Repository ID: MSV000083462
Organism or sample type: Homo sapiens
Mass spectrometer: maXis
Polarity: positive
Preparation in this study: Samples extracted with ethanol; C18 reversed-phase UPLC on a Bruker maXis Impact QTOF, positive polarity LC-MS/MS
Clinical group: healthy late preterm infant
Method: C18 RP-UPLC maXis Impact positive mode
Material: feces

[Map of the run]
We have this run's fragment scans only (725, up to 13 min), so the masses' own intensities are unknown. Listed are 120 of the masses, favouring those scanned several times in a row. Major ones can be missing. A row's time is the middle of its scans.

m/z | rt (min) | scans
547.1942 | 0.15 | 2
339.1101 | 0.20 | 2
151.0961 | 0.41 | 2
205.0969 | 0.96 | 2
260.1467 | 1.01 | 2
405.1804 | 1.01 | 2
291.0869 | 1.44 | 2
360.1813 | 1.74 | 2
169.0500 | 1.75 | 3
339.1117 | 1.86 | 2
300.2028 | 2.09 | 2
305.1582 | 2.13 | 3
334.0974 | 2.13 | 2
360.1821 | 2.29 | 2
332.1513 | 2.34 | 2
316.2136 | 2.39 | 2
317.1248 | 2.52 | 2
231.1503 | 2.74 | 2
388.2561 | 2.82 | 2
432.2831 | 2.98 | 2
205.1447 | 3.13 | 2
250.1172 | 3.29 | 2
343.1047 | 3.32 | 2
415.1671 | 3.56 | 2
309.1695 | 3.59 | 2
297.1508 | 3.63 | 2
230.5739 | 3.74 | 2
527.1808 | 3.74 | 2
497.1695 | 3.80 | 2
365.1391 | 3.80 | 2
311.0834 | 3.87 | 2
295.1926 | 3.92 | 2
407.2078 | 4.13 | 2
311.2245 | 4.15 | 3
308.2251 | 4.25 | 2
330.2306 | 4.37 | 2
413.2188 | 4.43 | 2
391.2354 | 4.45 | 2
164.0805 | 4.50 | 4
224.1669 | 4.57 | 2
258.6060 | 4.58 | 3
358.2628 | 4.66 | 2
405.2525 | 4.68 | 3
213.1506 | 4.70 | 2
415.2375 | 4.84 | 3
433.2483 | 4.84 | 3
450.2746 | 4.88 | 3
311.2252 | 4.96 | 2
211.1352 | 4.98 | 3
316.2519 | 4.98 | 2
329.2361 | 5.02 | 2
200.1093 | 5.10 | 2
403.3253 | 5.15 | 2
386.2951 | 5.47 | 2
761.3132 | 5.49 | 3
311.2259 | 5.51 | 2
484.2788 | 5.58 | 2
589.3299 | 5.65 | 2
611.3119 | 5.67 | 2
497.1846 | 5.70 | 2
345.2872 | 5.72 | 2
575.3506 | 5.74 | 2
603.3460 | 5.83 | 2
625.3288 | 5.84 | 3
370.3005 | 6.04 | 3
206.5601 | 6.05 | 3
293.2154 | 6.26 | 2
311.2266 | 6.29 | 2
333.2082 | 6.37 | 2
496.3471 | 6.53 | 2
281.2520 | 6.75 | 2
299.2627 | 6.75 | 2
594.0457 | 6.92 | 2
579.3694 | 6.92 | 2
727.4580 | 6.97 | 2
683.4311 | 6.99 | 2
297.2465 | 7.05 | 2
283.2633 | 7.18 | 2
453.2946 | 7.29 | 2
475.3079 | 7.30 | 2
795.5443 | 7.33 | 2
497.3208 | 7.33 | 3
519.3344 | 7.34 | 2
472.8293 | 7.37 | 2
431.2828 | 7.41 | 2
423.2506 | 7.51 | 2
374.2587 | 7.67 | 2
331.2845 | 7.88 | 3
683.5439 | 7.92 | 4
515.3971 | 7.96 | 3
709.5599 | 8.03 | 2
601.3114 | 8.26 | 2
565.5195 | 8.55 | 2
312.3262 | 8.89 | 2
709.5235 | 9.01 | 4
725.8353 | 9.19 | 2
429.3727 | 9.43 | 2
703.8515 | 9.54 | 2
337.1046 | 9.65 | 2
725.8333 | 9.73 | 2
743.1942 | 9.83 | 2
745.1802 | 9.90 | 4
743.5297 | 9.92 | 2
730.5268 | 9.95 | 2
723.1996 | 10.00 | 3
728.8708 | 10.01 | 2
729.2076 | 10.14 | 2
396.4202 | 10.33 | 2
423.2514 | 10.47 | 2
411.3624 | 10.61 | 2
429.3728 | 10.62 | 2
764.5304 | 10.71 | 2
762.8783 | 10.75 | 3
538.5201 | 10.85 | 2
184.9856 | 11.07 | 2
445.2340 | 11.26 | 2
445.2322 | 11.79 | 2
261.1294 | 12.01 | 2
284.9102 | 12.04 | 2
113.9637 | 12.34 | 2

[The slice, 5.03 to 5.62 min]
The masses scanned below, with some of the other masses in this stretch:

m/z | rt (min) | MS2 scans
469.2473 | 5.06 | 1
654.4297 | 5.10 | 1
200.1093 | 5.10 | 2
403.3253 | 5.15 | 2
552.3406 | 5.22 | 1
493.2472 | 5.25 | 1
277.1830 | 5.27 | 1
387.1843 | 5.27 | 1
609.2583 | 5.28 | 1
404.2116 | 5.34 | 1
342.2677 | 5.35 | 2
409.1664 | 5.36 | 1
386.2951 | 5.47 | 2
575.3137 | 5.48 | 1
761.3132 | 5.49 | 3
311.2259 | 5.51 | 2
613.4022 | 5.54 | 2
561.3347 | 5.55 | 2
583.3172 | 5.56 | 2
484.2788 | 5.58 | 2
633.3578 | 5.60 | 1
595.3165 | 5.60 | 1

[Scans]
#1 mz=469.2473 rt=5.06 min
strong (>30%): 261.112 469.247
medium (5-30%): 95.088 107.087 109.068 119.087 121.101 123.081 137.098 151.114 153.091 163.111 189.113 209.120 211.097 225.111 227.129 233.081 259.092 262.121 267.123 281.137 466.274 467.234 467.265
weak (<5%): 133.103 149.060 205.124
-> Fragments with one fitting formula: 151.114 C10H15O+, 107.087 C8H11+, 95.088 C7H11+.

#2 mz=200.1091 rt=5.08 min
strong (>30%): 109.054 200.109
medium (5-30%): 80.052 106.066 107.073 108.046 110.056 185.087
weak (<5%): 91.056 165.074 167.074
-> Tentatively 3-(4-methylanilino)phenol, Cc1ccc(Nc2cccc(O)c2)cc1 or a related isomer (C13H13NO, [M+H]+). Estimated probability 0.51. Class: Benzene and substituted derivatives.
Fragment ions:
  200.109 C13H14NO+ precursor
  108.046 C6H6NO+ (loss of C7H8)
  106.066 C7H8N+ (loss of C6H6O)

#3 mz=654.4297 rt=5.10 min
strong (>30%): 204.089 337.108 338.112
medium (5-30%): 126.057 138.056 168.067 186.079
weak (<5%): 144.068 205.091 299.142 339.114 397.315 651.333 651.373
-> Likely formula C35H59NO10 ([M+H]+, ion C35H60NO10+). Estimated probability 0.86. Class: Steroids and steroid derivatives. This scan alone may not settle the call.
Fragment ions:
  337.108 C20H17O5+
  204.089 C8H14NO5+
  168.067 C8H10NO3+
  138.056 C7H8NO2+
  126.057 C6H8NO2+
Chance of each structure for C35H59NO10 [M+H]+:
  CC(=O)NC1C(OC2CC3CC(O)CCC3(C)C3CC(O)C4(C)C(C(C)CCCC(C)C(=O)O)CCC4C23)OC(CO)C(O)C1O (in silico): 6%
  CC(=O)NC1C(OC2CCC3(C)C(C2)CC(O)C2C3CC(O)C3(C)C(C(C)CCCC(C)C(=O)O)CCC23)OC(CO)C(O)C1O (in silico): 4%
  CC(=O)NC1C(OC2CC3C(C(O)CC4CC(O)CCC43C)C3CCC(C(C)CCCC(C)C(=O)O)C23C)OC(CO)C(O)C1O (in silico): 4%
  other: 86%

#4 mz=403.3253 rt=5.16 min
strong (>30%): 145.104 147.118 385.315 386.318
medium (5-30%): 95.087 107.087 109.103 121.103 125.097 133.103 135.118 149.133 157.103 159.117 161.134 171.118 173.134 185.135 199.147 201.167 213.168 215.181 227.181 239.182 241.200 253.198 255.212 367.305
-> Tentatively CC(CCC(O)CCO)C1CCC2C3C(O)CC4CC(O)CCC4(C)C3CC(O)C12C or a related isomer (C26H46O5, [M+H-2H2O]+). Estimated probability 0.62. Class: Steroids and steroid derivatives.
Fragment ions:
  385.315 C26H41O2+ (loss of H2O)
  367.305 C26H39O+ (loss of 2 H2O)
  255.212 C19H27+
  227.181 C17H23+
  215.181 C16H23+
  201.167 C15H21+
  199.147 C15H19+
  173.134 C13H17+
  171.118 C13H15+
  161.134 C12H17+
  159.117 C12H15+
  157.103 C12H13+
  149.133 C11H17+
  147.118 C11H15+
  145.104 C11H13+
  135.118 C10H15+
  133.103 C10H13+
  125.097 C8H13O+
  121.103 C9H13+
  109.103 C8H13+
  107.087 C8H11+
  95.087 C7H11+

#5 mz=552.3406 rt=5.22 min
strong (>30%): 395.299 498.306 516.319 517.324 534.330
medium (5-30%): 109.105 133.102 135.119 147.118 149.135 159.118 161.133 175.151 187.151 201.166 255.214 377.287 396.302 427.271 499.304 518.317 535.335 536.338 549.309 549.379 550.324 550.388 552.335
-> Tentative composition C30H50NO6S+. This scan alone may not settle the call. Estimated probability 0.84.
Fragment ions:
  552.335 C30H50NO6S+ precursor
  534.330 C30H48NO5S+ (loss of H2O)
  516.319 C30H46NO4S+ (loss of 2 H2O)
  498.306 C30H44NO3S+ (loss of 3 H2O)
  427.271 C27H39O2S+
  187.151 C11H23S+
  175.151 C10H23S+
  161.133 C12H17+
  159.118 C12H15+
  147.118 C11H15+
  135.119 C10H15+
  133.102 C10H13+

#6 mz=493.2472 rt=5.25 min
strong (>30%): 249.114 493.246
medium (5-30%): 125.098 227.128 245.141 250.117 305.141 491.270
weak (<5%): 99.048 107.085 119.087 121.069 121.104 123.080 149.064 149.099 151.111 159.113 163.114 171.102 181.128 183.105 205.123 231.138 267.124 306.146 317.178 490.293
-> Likely formula C24H38O9 ([M+Na]+, ion C24H38NaO9+). Estimated probability 0.81.
Fragment ions:
  493.246 C24H38NaO9+ precursor
  317.178 C19H25O4+
  245.141 C12H21O5+
  205.123 C13H17O2+
  163.114 C11H15O+
  125.098 C8H13O+
  119.087 C9H11+

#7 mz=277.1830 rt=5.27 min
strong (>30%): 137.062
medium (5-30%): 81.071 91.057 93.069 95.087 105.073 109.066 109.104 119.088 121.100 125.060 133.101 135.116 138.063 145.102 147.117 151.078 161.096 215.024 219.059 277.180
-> Composition C17H25O3+; not identified further. Estimated probability 1.00.
Fragment ions:
  277.180 C17H25O3+ precursor
  161.096 C11H13O+
  151.078 C9H11O2+
  147.117 C11H15+
  145.102 C11H13+
  137.062 C8H9O2+
  135.116 C10H15+
  133.101 C10H13+
  125.060 C7H9O2+
  121.100 C9H13+
  119.088 C9H11+
  109.066 C7H9O+
  95.087 C7H11+
  93.069 C7H9+
  81.071 C6H9+

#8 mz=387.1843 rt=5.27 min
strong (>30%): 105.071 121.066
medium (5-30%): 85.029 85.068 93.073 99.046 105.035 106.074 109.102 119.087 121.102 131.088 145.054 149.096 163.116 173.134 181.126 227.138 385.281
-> Likely formula C22H26O6 ([M+H]+, ion C22H27O6+). Estimated probability 0.76.
Fragment ions:
  173.134 C13H17+
  149.096 C10H13O+
  131.088 C10H11+
  121.102 C9H13+
  121.066 C8H9O+
  119.087 C9H11+
  109.102 C8H13+
  105.071 C8H9+
  105.035 C7H5O+
  99.046 C5H7O2+
  85.029 C4H5O2+
Chance of each structure for C22H26O6 [M+H]+:
  Cc1ccc(C2OC3COC(c4ccc(C)cc4)OC3C(C(O)CO)O2)cc1: 48%
  Cc1ccccc1C1OC2COC(c3ccccc3C)OC2C(C(O)CO)O1: 4%
  Cc1ccc(COC2OC3COC(c4ccc(C)cc4)OC3C(O)C2O)cc1: 4%
  Cc1ccc(C2OCC(C(O)C(O)C3COC(c4ccc(C)cc4)O3)O2)cc1: 4%
  Cc1ccc(C2OCC(C3OC(c4ccc(C)cc4)OC3C(O)CO)O2)cc1: 3%
  other: 37%

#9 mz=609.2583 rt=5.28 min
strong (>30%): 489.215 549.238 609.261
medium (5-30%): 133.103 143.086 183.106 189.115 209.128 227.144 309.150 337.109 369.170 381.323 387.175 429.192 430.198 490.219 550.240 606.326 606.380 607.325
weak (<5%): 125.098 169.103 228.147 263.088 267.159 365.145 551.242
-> Likely formula C28H42O13 ([M+Na]+, ion C28H42NaO13+). This scan alone may not settle the call. Estimated probability 0.89.
Fragment ions:
  609.261 C28H42NaO13+ precursor
  429.192 C22H30NaO7+
  387.175 C20H28NaO6+
  369.170 C20H26NaO5+
  337.109 C11H22NaO10+
  189.115 C9H17O4+
  169.103 C13H13+
  143.086 C11H11+
  133.103 C10H13+
  125.098 C8H13O+

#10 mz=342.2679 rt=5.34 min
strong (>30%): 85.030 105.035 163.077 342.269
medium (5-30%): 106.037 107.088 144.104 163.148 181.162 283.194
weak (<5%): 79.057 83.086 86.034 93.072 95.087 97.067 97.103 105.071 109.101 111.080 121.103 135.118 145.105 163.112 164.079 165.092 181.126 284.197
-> Tentatively the lipid CAR 12:1 (C19H36NO4, [M]+). Estimated probability 0.62.
Fragment ions:
  342.269 C19H36NO4+ precursor
  283.194 C16H27O4+ (loss of C3H9N)
  163.148 C12H19+
  163.077 C10H11O2+
  144.104 C7H14NO2+
  121.103 C9H13+
  105.035 C7H5O+
  95.087 C7H11+
  85.030 C4H5O2+

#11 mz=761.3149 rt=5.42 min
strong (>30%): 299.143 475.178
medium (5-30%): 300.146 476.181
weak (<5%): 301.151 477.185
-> Tentatively Bilirubin glucuronide, C=CC1=C(C)C(=Cc2[nH]c(Cc3[nH]c(C=C4NC(=O)C(C)=C4C=C)c(C)c3CCC(=O)O)c(CCC(=O)OC3OC(C(=O)O)C(O)C(O)C3O)c2C)NC1=O or a related isomer (C39H44N4O12, [M+H]+). Estimated probability 0.53.
Chance of each structure for C39H44N4O12 [M+H]+:
  Bilirubin glucuronide, C=CC1=C(C)C(=Cc2[nH]c(Cc3[nH]c(C=C4NC(=O)C(C)=C4C=C)c(C)c3CCC(=O)O)c(CCC(=O)OC3OC(C(=O)O)C(O)C(O)C3O)c2C)NC1=O: 23%
  mono(glucosyluronic acid)bilirubin, C=CC1=C(C)C(=Cc2[nH]c(Cc3[nH]c(C=C4NC(=O)C(C)=C4C=C)c(C)c3CCC(=O)OC3OC(C(=O)O)C(O)C(O)C3O)c(CCC(=O)O)c2C)NC1=O: 21%
  C=CC1=C(C)C(=Cc2[nH]c(Cc3[nH]c(C=C4NC(=O)C(C)=C4C=C)c(C)c3CCC(=O)O)c(CCC(=O)OC3C(O)C(O)OC(C(=O)O)C3O)c2C)NC1=O: 3%
  C=CC1=C(C)C(=Cc2[nH]c(Cc3[nH]c(C=C4NC(=O)C(C)=C4C=C)c(C)c3CCC(=O)O)c(CCC(=O)OC3C(O)OC(C(=O)O)C(O)C3O)c2C)NC1=O: 3%
  other: 50%

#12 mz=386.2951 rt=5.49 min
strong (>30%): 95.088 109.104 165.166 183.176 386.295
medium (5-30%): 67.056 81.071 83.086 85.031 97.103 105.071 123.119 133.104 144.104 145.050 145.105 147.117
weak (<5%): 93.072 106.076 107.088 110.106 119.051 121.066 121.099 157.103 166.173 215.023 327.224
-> Likely formula C21H39NO5 ([M+H]+, ion C21H40NO5+). Estimated probability 0.83.
Fragment ions:
  386.295 C21H40NO5+ precursor
  183.176 C12H23O+
  165.166 C12H21+
  157.103 C12H13+
  147.117 C11H15+
  145.050 C6H9O4+
  144.104 C7H14NO2+
  121.066 C8H9O+
  119.051 C8H7O+
  105.071 C8H9+
  97.103 C7H13+
  95.088 C7H11+
  93.072 C7H9+
  83.086 C6H11+
  81.071 C6H9+
  67.056 C5H7+

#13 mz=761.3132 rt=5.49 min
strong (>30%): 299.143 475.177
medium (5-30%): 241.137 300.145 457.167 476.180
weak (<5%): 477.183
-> Likely formula C39H44N4O12 ([M+H]+, ion C39H45N4O12+). This scan alone may not settle the call. Estimated probability 0.79.
Fragment ions:
  241.137 C15H17N2O+
Chance of each structure for C39H44N4O12 [M+H]+:
  Bilirubin glucuronide, C=CC1=C(C)C(=Cc2[nH]c(Cc3[nH]c(C=C4NC(=O)C(C)=C4C=C)c(C)c3CCC(=O)O)c(CCC(=O)OC3OC(C(=O)O)C(O)C(O)C3O)c2C)NC1=O: 16%
  mono(glucosyluronic acid)bilirubin, C=CC1=C(C)C(=Cc2[nH]c(Cc3[nH]c(C=C4NC(=O)C(C)=C4C=C)c(C)c3CCC(=O)OC3OC(C(=O)O)C(O)C(O)C3O)c(CCC(=O)O)c2C)NC1=O: 9%
  C=CC1=C(C)C(=Cc2[nH]c(Cc3[nH]c(C=C4NC(=O)C(C)=C4C=C)c(C)c3CCC(=O)O)c(CCC(=O)OC3C(O)OC(C(=O)O)C(O)C3O)c2C)NC1=O: 9%
  C=CC1=C(C)C(=Cc2[nH]c(Cc3[nH]c(C=C4NC(=O)C(C)=C4C=C)c(C)c3CCC(=O)OC3C(O)C(O)OC(C(=O)O)C3O)c(CCC(=O)O)c2C)NC1=O: 3%
  other: 63%

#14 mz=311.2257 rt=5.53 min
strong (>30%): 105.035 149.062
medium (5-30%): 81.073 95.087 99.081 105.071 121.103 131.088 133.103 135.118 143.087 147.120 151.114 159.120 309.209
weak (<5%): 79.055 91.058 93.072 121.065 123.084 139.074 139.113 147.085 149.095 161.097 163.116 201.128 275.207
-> Tentative composition C18H31O4+. Estimated probability 0.82.
Fragment ions:
  161.097 C11H13O+
  151.114 C10H15O+
  149.095 C10H13O+
  149.062 C9H9O2+
  143.087 C11H11+
  135.118 C10H15+
  133.103 C10H13+
  121.103 C9H13+
  121.065 C8H9O+
  105.071 C8H9+
  105.035 C7H5O+
  99.081 C6H11O+
  95.087 C7H11+
  93.072 C7H9+
  79.055 C6H7+

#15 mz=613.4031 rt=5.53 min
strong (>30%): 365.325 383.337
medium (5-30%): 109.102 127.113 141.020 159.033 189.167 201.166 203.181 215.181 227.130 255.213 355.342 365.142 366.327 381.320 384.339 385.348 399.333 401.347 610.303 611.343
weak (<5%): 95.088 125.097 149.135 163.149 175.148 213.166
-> Tentatively cholestane-3,7,12,25-tetrol-3-glucuronide, CC(CCCC(C)(C)O)C1CCC2C3C(O)CC4CC(OC5OC(C(=O)O)C(O)C(O)C5O)CCC4(C)C3CC(O)C12C or a related isomer (C33H56O10, [M+H]+). Estimated probability 0.51.
Fragment ions:
  401.347 C27H45O2+
  385.348 C27H45O+
  383.337 C27H43O+
  365.142 C15H25O10+
  255.213 C19H27+
  227.130 C12H19O4+
  215.181 C16H23+
  213.166 C16H21+
  203.181 C15H23+
  201.166 C15H21+
  175.148 C13H19+
  163.149 C12H19+
  149.135 C11H17+
  141.020 C6H5O4+
  127.113 C8H15O+
  109.102 C8H13+
Chance of each structure for C33H56O10 [M+H]+:
  cholestane-3,7,12,25-tetrol-3-glucuronide, CC(CCCC(C)(C)O)C1CCC2C3C(O)CC4CC(OC5OC(C(=O)O)C(O)C(O)C5O)CCC4(C)C3CC(O)C12C: 19%
  other: 81%

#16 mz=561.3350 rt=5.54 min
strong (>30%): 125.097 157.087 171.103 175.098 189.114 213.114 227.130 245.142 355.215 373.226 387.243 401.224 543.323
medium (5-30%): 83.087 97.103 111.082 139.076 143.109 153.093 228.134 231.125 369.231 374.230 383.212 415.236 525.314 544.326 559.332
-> Tentative composition C28H49O11+.
Fragment ions:
  543.323 C28H47O10+ (loss of H2O)
  415.236 C21H35O8+
  387.243 C20H35O7+
  383.212 C20H31O7+
  373.226 C19H33O7+
  369.231 C20H33O6+
  355.215 C19H31O6+
  245.142 C12H21O5+
  231.125 C11H19O5+
  227.130 C12H19O4+
  213.114 C11H17O4+
  189.114 C9H17O4+
  175.098 C8H15O4+
  171.103 C9H15O3+
  157.087 C8H13O3+
  153.093 C9H13O2+
  143.109 C8H15O2+
  139.076 C8H11O2+
  125.097 C8H13O+
  111.082 C7H11O+
  97.103 C7H13+
  83.087 C6H11+

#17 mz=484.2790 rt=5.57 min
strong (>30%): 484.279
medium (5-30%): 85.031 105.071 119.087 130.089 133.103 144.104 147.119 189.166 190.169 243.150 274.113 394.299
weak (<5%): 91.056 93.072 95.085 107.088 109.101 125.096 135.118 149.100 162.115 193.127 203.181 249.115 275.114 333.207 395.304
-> Fragments with one fitting formula: 135.118 C10H15+, 107.088 C8H11+, 85.031 C4H5O2+.

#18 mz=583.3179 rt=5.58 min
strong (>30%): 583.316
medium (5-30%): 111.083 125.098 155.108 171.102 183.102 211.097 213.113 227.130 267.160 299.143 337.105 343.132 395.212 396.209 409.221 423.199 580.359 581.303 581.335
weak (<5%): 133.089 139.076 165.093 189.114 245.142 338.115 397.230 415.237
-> Likely formula C28H48O11 ([M+Na]+, ion C28H48NaO11+). This scan alone may not settle the call. Estimated probability 0.72.
Fragment ions:
  583.316 C28H48NaO11+ precursor
  423.199 C20H32NaO8+
  415.237 C21H35O8+
  395.212 C21H31O7+
  245.142 C12H21O5+
  227.130 C12H19O4+
  213.113 C11H17O4+
  189.114 C9H17O4+
  171.102 C9H15O3+
  165.093 C10H13O2+
  155.108 C9H15O2+
  139.076 C8H11O2+
  125.098 C8H13O+

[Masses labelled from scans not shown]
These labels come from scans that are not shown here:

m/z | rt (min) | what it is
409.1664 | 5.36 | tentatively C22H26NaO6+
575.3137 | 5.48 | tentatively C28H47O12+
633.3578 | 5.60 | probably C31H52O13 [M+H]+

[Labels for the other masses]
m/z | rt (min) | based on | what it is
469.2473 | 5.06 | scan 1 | unassigned
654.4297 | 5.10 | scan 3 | probably C35H59NO10 [M+H]+
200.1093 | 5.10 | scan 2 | tentatively 3-(4-methylanilino)phenol or an isomer, C13H13NO [M+H]+
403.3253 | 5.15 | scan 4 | tentatively CC(CCC(O)CCO)C1CCC2C3C(O)CC4CC(O)CCC4(C)C3CC(O)C12C or an isomer, C26H46O5 [M+H-2H2O]+
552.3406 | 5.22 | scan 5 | tentatively C30H50NO6S+
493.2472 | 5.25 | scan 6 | probably C24H38O9 [M+Na]+
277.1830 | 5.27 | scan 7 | C17H25O3+
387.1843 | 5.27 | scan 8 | probably C22H26O6 [M+H]+
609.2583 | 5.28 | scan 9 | probably C28H42O13 [M+Na]+
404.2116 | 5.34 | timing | probably [M+NH4]+ of the molecule that gives 387.1843 (C22H26O6)
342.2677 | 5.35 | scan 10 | tentatively CAR 12:1, C19H36NO4 [M]+
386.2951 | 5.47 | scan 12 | probably C21H39NO5 [M+H]+
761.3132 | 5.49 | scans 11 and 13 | tentatively Bilirubin glucuronide or an isomer, C39H44N4O12 [M+H]+
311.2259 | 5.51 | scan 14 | tentatively C18H31O4+
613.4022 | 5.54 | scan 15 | tentatively cholestane-3,7,12,25-tetrol-3-glucuronide or an isomer, C33H56O10 [M+H]+
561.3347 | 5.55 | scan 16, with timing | probably [M+H]+ of the molecule that gives 583.3172 (C28H48O11)
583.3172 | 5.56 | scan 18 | probably C28H48O11 [M+Na]+
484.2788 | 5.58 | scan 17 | unassigned
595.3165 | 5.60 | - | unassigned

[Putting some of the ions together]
- At 5.27 min, 2 masses probably come from one molecule, C22H26O6: 387.1843 [M+H]+ and 404.2116 [M+NH4]+.
- At 5.56 min, 2 masses probably come from one molecule, C28H48O11: 583.3172 [M+Na]+ and 561.3347 [M+H]+.